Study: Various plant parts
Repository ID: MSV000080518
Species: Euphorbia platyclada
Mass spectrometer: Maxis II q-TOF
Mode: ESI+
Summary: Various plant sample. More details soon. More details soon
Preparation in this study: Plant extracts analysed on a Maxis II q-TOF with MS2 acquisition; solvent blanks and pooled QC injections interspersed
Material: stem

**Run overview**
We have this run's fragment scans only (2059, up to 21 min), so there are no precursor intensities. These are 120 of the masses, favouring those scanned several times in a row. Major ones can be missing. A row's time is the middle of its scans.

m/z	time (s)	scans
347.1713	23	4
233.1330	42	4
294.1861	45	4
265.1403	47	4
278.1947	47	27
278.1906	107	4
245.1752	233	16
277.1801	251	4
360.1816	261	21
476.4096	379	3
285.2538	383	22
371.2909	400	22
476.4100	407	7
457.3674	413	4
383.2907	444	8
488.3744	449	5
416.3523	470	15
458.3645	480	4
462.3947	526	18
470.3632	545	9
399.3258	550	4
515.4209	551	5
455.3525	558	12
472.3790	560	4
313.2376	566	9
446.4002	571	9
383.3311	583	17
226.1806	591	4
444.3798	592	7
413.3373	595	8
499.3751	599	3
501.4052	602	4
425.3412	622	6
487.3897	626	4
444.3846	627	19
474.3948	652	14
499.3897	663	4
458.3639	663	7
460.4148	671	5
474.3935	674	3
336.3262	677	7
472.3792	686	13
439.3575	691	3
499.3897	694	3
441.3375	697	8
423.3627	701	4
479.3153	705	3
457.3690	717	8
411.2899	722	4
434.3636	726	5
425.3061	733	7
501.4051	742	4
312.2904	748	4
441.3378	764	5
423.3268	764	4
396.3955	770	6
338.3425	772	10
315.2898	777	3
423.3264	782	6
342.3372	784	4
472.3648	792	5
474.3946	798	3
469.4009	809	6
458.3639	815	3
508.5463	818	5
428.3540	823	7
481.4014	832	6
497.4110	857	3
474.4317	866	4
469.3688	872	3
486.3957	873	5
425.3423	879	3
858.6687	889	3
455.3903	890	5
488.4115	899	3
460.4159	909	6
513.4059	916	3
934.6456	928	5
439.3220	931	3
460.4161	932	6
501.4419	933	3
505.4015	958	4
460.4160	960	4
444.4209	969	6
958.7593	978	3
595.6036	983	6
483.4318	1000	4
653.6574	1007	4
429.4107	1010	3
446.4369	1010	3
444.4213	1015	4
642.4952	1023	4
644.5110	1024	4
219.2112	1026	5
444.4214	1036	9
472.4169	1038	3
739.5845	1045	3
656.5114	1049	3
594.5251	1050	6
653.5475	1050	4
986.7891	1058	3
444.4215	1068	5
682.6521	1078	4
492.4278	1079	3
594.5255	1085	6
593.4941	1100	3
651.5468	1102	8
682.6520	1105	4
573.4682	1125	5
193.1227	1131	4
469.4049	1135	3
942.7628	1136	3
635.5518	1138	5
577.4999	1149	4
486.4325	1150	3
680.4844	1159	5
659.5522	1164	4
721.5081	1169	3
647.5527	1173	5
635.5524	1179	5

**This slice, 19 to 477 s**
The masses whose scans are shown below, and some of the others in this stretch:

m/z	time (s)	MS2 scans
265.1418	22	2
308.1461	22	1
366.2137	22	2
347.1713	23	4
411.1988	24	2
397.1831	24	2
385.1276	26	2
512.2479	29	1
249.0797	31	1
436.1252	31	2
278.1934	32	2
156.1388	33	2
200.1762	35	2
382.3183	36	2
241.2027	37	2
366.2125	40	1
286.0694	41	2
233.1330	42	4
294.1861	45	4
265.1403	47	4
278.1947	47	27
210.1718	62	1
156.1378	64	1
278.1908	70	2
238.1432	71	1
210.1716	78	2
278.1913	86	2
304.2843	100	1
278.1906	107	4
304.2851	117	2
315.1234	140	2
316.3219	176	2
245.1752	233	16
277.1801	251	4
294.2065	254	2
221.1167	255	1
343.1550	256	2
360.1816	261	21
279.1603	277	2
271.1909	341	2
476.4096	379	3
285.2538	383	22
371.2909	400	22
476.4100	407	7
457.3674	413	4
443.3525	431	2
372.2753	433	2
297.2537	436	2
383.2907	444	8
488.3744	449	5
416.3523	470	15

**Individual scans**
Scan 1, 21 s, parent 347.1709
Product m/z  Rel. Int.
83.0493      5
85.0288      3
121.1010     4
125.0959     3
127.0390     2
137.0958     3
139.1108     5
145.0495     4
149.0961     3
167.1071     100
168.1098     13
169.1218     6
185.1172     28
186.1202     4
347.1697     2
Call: Ion C16H27O8+; neutral C16H26O8, RDBE 4; structure open.
Annotated peaks:
347.1697 precursor
185.1172 C10H17O3+ (C6H10O5 lost)
169.1218 C10H17O2+ (C6H10O6 lost)
167.1071 C10H15O2+ (C6H12O6 lost)
145.0495 C6H9O4+
139.1108 C9H15O+
83.0493 C5H7O+

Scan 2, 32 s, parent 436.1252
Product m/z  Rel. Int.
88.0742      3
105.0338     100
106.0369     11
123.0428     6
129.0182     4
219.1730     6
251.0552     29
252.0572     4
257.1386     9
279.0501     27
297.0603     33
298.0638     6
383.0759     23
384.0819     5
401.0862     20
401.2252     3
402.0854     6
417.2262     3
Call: Ion C20H22NO10+, likely [M+NH4]+ of C20H18O10; structure open. Confidence 0.97. Likely class: Organooxygen compounds.
Candidates for C20H18O10 [M+NH4]+, with the chance of each:
O=C(OC(C(=O)O)C(O)C(O)C(OC(=O)c1ccccc1)C(=O)O)c1ccccc1 (in silico): 14%
O=C(OC(C(=O)O)C(O)C(OC(=O)c1ccccc1)C(O)C(=O)O)c1ccccc1 (in silico): 4%
something else: 82%
Annotated peaks:
402.0854 C19H16NO9+
401.0862 C20H17O9+ (H2O + NH3 lost)
383.0759 C20H15O8+ (2 H2O + NH3 lost)
297.0603 C13H13O8+ (C7H9NO2 lost)
279.0501 C13H11O7+ (C7H11NO3 lost)
251.0552 C12H11O6+ (C8H11NO4 lost)
129.0182 C5H5O4+
123.0428 C7H7O2+
105.0338 C7H5O+

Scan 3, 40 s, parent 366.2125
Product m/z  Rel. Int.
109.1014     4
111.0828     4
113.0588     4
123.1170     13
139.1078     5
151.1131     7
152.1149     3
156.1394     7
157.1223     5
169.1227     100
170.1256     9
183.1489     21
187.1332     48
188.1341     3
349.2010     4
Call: Ion C16H32NO8+, likely [M+NH4]+ of C16H28O8; structure open. Confidence 0.90.
Annotated peaks:
187.1332 C10H19O3+ (C6H13NO5 lost)
169.1227 C10H17O2+ (C6H15NO6 lost)
157.1223 C9H17O2+
156.1394 C9H18NO+
151.1131 C10H15O+
109.1014 C8H13+

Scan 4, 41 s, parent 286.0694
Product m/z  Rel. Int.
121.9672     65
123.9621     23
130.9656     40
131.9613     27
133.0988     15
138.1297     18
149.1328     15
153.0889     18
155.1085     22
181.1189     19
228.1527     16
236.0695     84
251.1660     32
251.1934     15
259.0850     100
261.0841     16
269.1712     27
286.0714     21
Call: Tentative composition C10H17KNO6+. This ion alone may not settle the call. Some main peaks are unassigned, so the spectrum may be mixed.

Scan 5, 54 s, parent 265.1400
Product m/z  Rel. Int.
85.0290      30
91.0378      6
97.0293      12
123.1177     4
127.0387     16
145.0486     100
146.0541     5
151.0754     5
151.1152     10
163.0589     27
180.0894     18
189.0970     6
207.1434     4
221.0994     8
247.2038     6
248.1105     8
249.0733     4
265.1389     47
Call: [M+NH4]+ of C10H17NO6; a weak lead is Linamarin, CC(C)(C#N)OC1OC(CO)C(O)C(O)C1O or something close to it. Confidence 0.53. Likely class: Organooxygen compounds.
Annotated peaks:
265.1389 precursor
248.1105 C10H18NO6+ (NH3 lost)
221.0994 C9H17O6+ (CH4N2 lost)
163.0589 C6H11O5+ (C4H10N2O lost)
151.0754 C9H11O2+
145.0486 C6H9O4+ (C4H12N2O2 lost)
127.0387 C6H7O3+
97.0293 C5H5O2+
91.0378 C3H7O3+ (C7H14N2O3 lost)
85.0290 C4H5O2+ (C6H16N2O4 lost)

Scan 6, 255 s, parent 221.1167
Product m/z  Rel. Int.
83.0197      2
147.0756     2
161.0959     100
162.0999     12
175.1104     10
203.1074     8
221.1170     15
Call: The ion is C13H17O3+. This ion alone may not settle the call. Confidence 0.95.
Annotated peaks:
221.1170 precursor
203.1074 C13H15O2+ (H2O lost)
175.1104 C12H15O+ (CH2O2 lost)
161.0959 C11H13O+ (C2H4O2 lost)

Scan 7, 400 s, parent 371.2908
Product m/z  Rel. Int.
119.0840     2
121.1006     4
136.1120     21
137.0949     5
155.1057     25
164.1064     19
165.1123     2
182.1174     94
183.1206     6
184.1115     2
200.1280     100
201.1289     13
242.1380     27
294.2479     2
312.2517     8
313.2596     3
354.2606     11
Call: The ion is C20H39N2O4+. Confidence 1.00.
Annotated peaks:
354.2606 C20H36NO4+ (NH3 lost)
312.2517 C18H34NO3+ (C2H5NO lost)
242.1380 C12H20NO4+ (C8H19N lost)
200.1280 C10H18NO3+ (C10H21NO lost)
182.1174 C10H16NO2+ (C10H23NO2 lost)
164.1064 C10H14NO+
155.1057 C9H15O2+
137.0949 C9H13O+
136.1120 C9H14N+

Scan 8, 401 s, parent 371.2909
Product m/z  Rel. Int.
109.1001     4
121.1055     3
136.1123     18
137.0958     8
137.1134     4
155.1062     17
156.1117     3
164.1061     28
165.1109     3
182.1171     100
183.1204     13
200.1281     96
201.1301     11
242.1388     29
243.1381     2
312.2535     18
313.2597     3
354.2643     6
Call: The ion is C20H39N2O4+. Confidence 1.00. Likely class: Fatty Acyls.
Annotated peaks:
354.2643 C20H36NO4+ (NH3 lost)
312.2535 C18H34NO3+ (C2H5NO lost)
242.1388 C12H20NO4+ (C8H19N lost)
200.1281 C10H18NO3+ (C10H21NO lost)
182.1171 C10H16NO2+ (C10H23NO2 lost)
164.1061 C10H14NO+
155.1062 C9H15O2+
137.0958 C9H13O+
136.1123 C9H14N+

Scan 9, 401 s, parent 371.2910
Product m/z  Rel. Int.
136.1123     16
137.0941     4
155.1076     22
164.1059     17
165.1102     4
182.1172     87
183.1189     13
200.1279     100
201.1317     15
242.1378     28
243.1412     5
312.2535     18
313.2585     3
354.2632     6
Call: The ion is C20H39N2O4+. Confidence 1.00. Likely class: Fatty Acyls.
Annotated peaks:
354.2632 C20H36NO4+ (NH3 lost)
312.2535 C18H34NO3+ (C2H5NO lost)
242.1378 C12H20NO4+ (C8H19N lost)
200.1279 C10H18NO3+ (C10H21NO lost)
182.1172 C10H16NO2+ (C10H23NO2 lost)
164.1059 C10H14NO+
155.1076 C9H15O2+
137.0941 C9H13O+
136.1123 C9H14N+

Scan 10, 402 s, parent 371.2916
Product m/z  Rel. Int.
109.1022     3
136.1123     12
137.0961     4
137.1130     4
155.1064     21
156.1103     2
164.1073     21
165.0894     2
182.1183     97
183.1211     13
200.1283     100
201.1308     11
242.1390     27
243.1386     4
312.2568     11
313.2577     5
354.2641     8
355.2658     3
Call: The ion is C20H39N2O4+. Confidence 1.00.
Annotated peaks:
354.2641 C20H36NO4+ (NH3 lost)
242.1390 C12H20NO4+ (C8H19N lost)
200.1283 C10H18NO3+ (C10H21NO lost)
182.1183 C10H16NO2+ (C10H23NO2 lost)
164.1073 C10H14NO+
155.1064 C9H15O2+
137.0961 C9H13O+
136.1123 C9H14N+

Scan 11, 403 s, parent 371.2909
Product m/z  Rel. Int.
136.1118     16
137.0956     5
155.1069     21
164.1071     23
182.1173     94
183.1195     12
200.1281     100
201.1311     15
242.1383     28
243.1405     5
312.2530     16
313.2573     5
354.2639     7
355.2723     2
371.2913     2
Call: The ion is C20H39N2O4+. Confidence 1.00. Likely class: Fatty Acyls.
Annotated peaks:
371.2913 precursor
354.2639 C20H36NO4+ (NH3 lost)
312.2530 C18H34NO3+ (C2H5NO lost)
242.1383 C12H20NO4+ (C8H19N lost)
200.1281 C10H18NO3+ (C10H21NO lost)
182.1173 C10H16NO2+ (C10H23NO2 lost)
164.1071 C10H14NO+
155.1069 C9H15O2+
137.0956 C9H13O+
136.1118 C9H14N+

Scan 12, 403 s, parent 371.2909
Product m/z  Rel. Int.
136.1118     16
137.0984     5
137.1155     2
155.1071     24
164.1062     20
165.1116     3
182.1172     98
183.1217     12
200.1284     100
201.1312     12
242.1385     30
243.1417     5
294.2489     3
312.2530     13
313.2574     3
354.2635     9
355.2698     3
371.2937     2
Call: The ion is C20H39N2O4+. Confidence 1.00. Likely class: Fatty Acyls.
Annotated peaks:
371.2937 precursor
354.2635 C20H36NO4+ (NH3 lost)
312.2530 C18H34NO3+ (C2H5NO lost)
242.1385 C12H20NO4+ (C8H19N lost)
200.1284 C10H18NO3+ (C10H21NO lost)
182.1172 C10H16NO2+ (C10H23NO2 lost)
164.1062 C10H14NO+
155.1071 C9H15O2+
136.1118 C9H14N+

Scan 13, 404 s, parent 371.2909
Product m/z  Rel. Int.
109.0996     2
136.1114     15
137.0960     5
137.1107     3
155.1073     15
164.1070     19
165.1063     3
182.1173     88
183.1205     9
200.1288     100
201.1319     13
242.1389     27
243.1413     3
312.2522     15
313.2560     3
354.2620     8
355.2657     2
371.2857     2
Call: The ion is C20H39N2O4+. Confidence 1.00. Likely class: Fatty Acyls.
Annotated peaks:
371.2857 precursor
354.2620 C20H36NO4+ (NH3 lost)
312.2522 C18H34NO3+ (C2H5NO lost)
242.1389 C12H20NO4+ (C8H19N lost)
200.1288 C10H18NO3+ (C10H21NO lost)
182.1173 C10H16NO2+ (C10H23NO2 lost)
164.1070 C10H14NO+
155.1073 C9H15O2+
137.0960 C9H13O+
136.1114 C9H14N+

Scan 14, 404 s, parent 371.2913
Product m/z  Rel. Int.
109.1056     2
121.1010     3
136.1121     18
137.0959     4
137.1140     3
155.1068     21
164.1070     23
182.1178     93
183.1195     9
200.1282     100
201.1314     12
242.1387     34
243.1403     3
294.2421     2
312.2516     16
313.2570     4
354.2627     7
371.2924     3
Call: The ion is C20H39N2O4+. Confidence 1.00.
Annotated peaks:
371.2924 precursor
354.2627 C20H36NO4+ (NH3 lost)
312.2516 C18H34NO3+ (C2H5NO lost)
242.1387 C12H20NO4+ (C8H19N lost)
200.1282 C10H18NO3+ (C10H21NO lost)
182.1178 C10H16NO2+ (C10H23NO2 lost)
164.1070 C10H14NO+
155.1068 C9H15O2+
137.0959 C9H13O+
136.1121 C9H14N+

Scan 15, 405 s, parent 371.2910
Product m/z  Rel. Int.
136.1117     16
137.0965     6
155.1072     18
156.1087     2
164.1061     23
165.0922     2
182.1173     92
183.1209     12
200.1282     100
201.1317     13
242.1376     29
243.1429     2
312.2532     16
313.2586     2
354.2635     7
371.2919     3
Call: The ion is C20H39N2O4+. Confidence 1.00. Likely class: Fatty Acyls.
Annotated peaks:
371.2919 precursor
354.2635 C20H36NO4+ (NH3 lost)
312.2532 C18H34NO3+ (C2H5NO lost)
242.1376 C12H20NO4+ (C8H19N lost)
200.1282 C10H18NO3+ (C10H21NO lost)
182.1173 C10H16NO2+ (C10H23NO2 lost)
164.1061 C10H14NO+
155.1072 C9H15O2+
137.0965 C9H13O+
136.1117 C9H14N+

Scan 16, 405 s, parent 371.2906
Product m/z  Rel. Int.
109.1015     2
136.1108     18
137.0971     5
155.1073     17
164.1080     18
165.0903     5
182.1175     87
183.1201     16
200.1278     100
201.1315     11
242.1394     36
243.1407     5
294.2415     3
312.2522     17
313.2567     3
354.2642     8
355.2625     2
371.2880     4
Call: The ion is C20H39N2O4+. Confidence 1.00.
Annotated peaks:
371.2880 precursor
354.2642 C20H36NO4+ (NH3 lost)
312.2522 C18H34NO3+ (C2H5NO lost)
242.1394 C12H20NO4+ (C8H19N lost)
200.1278 C10H18NO3+ (C10H21NO lost)
182.1175 C10H16NO2+ (C10H23NO2 lost)
165.0903 C10H13O2+
164.1080 C10H14NO+
155.1073 C9H15O2+
137.0971 C9H13O+
136.1108 C9H14N+

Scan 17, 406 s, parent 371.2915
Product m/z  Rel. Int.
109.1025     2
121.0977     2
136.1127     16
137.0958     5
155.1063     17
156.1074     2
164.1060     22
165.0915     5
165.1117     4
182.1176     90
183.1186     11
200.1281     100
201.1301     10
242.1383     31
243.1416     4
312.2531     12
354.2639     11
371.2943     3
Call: The ion is C20H39N2O4+. Confidence 1.00. Likely class: Fatty Acyls.
Annotated peaks:
371.2943 precursor
354.2639 C20H36NO4+ (NH3 lost)
312.2531 C18H34NO3+ (C2H5NO lost)
242.1383 C12H20NO4+ (C8H19N lost)
200.1281 C10H18NO3+ (C10H21NO lost)
182.1176 C10H16NO2+ (C10H23NO2 lost)
165.0915 C10H13O2+
164.1060 C10H14NO+
155.1063 C9H15O2+
137.0958 C9H13O+
136.1127 C9H14N+

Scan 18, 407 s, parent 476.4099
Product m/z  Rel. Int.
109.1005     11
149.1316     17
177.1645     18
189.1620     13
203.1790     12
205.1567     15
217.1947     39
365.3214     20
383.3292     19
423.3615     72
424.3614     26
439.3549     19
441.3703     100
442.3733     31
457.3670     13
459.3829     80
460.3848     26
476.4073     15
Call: The ion is C30H54NO3+. Confidence 1.00.
Annotated peaks:
476.4073 precursor
459.3829 C30H51O3+ (NH3 lost)
441.3703 C30H49O2+ (H2O + NH3 lost)
424.3614 C29H46NO+
423.3615 C30H47O+ (2 H2O + NH3 lost)
383.3292 C27H43O+
365.3214 C27H41+
217.1947 C16H25+
205.1567 C14H21O+
109.1005 C8H13+

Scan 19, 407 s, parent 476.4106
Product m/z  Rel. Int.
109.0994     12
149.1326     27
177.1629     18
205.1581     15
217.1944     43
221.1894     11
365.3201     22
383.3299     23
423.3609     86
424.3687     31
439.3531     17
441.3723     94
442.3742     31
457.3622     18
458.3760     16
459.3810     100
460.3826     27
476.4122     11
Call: Ion C30H54NO3+, likely [M+NH4]+ of C30H50O3; structure open. Confidence 0.97.
Annotated peaks:
476.4122 precursor
459.3810 C30H51O3+ (NH3 lost)
441.3723 C30H49O2+ (H2O + NH3 lost)
423.3609 C30H47O+ (2 H2O + NH3 lost)
383.3299 C27H43O+
365.3201 C27H41+
221.1894 C15H25O+
217.1944 C16H25+
205.1581 C14H21O+
109.0994 C8H13+

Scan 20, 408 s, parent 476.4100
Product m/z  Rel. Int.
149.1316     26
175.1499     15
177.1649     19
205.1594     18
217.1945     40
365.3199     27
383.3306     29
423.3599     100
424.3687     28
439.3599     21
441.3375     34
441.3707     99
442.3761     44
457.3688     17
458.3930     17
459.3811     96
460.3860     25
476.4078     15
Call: The ion is C30H54NO3+. Confidence 1.00.
Annotated peaks:
476.4078 precursor
459.3811 C30H51O3+ (NH3 lost)
441.3707 C30H49O2+ (H2O + NH3 lost)
423.3599 C30H47O+ (2 H2O + NH3 lost)
383.3306 C27H43O+
365.3199 C27H41+
217.1945 C16H25+
205.1594 C14H21O+
175.1499 C13H19+

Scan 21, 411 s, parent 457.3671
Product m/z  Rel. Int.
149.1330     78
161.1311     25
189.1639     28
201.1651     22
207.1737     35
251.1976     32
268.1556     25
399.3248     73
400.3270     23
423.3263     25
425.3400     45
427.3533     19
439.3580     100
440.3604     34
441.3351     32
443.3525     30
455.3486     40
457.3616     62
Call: The ion is C30H49O3+. Confidence 1.00.
Annotated peaks:
457.3616 precursor
443.3525 C29H47O3+ (CH2 lost)
441.3351 C29H45O3+ (CH4 lost)
439.3580 C30H47O2+ (H2O lost)
427.3533 C29H47O2+ (CH2O lost)
425.3400 C29H45O2+ (CH4O lost)
423.3263 C29H43O2+
399.3248 C27H43O2+ (C3H6O lost)
251.1976 C16H27O2+
207.1737 C14H23O+
201.1651 C15H21+
161.1311 C12H17+

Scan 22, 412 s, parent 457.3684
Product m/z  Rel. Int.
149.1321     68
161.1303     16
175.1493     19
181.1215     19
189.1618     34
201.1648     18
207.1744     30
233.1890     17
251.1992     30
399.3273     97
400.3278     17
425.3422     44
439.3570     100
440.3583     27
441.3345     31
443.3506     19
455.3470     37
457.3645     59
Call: The ion is C30H49O3+. Confidence 1.00.
Annotated peaks:
457.3645 precursor
443.3506 C29H47O3+ (CH2 lost)
441.3345 C29H45O3+ (CH4 lost)
439.3570 C30H47O2+ (H2O lost)
425.3422 C29H45O2+ (CH4O lost)
399.3273 C27H43O2+ (C3H6O lost)
251.1992 C16H27O2+
233.1890 C16H25O+
207.1744 C14H23O+
201.1648 C15H21+
181.1215 C11H17O2+
175.1493 C13H19+
161.1303 C12H17+

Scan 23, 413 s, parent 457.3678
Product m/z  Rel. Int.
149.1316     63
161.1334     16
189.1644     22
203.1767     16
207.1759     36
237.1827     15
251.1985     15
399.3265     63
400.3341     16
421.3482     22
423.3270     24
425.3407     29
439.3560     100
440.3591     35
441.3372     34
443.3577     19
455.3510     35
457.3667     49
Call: The ion is C30H49O3+. Confidence 1.00.
Annotated peaks:
457.3667 precursor
441.3372 C29H45O3+ (CH4 lost)
439.3560 C30H47O2+ (H2O lost)
425.3407 C29H45O2+ (CH4O lost)
423.3270 C29H43O2+
421.3482 C30H45O+ (2 H2O lost)
399.3265 C27H43O2+ (C3H6O lost)
251.1985 C16H27O2+
237.1827 C15H25O2+
207.1759 C14H23O+
161.1334 C12H17+

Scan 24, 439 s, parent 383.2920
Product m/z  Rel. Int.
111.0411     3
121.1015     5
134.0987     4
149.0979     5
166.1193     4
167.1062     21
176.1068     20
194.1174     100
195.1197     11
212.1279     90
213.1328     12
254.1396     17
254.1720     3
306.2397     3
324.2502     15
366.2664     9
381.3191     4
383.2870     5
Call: Level 3: related to the [M+NH4]+ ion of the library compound, CC(=O)OCCc1ccc(OCC(O)CNC(C)(C)C)cc1, with +C4H8 (+56.0626 Da). So [M+NH4]+ of C21H35NO4. The link is tentative.
Annotated peaks:
383.2870 precursor
366.2664 C21H36NO4+ (NH3 lost)
324.2502 C19H34NO3+ (C2H5NO lost)
306.2397 C19H32NO2+ (C2H7NO2 lost)
212.1279 C11H18NO3+ (C10H21NO lost)
194.1174 C11H16NO2+ (C10H23NO2 lost)
176.1068 C11H14NO+
167.1062 C10H15O2+

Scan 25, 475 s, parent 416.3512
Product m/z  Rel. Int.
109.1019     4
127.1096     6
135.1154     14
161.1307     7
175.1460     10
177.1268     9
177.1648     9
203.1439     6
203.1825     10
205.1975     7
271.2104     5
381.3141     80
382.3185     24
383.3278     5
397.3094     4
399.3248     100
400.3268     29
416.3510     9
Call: Ion C27H46NO2+, likely [M+NH4]+ of C27H42O2; structure open. Confidence 0.90.
Annotated peaks:
416.3510 precursor
399.3248 C27H43O2+ (NH3 lost)
381.3141 C27H41O+ (H2O + NH3 lost)
203.1439 C14H19O+
177.1268 C12H17O+
175.1460 C13H19+
161.1307 C12H17+
109.1019 C8H13+

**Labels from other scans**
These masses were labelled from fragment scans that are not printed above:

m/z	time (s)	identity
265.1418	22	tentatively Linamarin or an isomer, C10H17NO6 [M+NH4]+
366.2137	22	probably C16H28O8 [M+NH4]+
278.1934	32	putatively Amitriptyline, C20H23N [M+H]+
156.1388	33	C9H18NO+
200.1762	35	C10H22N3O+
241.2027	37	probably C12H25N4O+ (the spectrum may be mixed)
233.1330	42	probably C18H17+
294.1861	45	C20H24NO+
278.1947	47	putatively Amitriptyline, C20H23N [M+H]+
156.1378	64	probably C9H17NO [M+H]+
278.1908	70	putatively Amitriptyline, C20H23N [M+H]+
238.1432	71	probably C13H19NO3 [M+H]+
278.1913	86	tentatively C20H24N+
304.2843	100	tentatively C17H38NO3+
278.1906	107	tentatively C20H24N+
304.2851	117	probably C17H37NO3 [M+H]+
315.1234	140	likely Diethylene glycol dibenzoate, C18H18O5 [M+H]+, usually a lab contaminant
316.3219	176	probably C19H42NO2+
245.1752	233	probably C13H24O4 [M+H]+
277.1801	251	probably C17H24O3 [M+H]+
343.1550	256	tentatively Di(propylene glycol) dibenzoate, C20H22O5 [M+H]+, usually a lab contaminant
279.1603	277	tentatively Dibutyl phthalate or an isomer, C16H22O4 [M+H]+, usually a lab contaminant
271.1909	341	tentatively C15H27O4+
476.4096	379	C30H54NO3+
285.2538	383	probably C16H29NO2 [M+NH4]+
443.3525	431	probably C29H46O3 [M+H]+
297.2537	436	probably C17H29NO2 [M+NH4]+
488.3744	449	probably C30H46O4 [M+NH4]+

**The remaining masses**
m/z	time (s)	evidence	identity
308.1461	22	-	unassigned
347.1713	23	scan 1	C16H27O8+
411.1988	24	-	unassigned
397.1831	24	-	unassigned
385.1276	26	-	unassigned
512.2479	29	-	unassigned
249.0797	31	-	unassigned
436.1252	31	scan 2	probably C20H18O10 [M+NH4]+
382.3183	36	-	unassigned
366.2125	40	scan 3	probably C16H28O8 [M+NH4]+
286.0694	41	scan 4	tentatively C10H17KNO6+ (the spectrum may be mixed)
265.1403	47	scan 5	tentatively Linamarin or an isomer, C10H17NO6 [M+NH4]+
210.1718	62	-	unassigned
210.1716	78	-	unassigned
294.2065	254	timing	probably [M+NH4]+ of the molecule that gives 277.1801 (C17H24O3)
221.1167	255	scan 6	probably C13H17O3+
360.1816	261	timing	probably [M+NH4]+ of the molecule that gives 343.1550 (tentatively Di(propylene glycol) dibenzoate), usually a lab contaminant
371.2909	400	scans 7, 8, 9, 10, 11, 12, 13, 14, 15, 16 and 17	C20H39N2O4+
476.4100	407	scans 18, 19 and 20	probably C30H50O3 [M+NH4]+
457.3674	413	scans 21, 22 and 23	C30H49O3+
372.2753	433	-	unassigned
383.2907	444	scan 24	probably C21H35NO4 [M+NH4]+
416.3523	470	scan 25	probably C27H42O2 [M+NH4]+

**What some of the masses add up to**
- At 251 s, 2 masses probably come from one molecule, C17H24O3: 277.1801 [M+H]+ and 294.2065 [M+NH4]+.
- At 256 s, 2 masses probably come from one molecule, tentatively Di(propylene glycol) dibenzoate (C20H22O5), usually a lab contaminant: 343.1550 [M+H]+ and 360.1816 [M+NH4]+.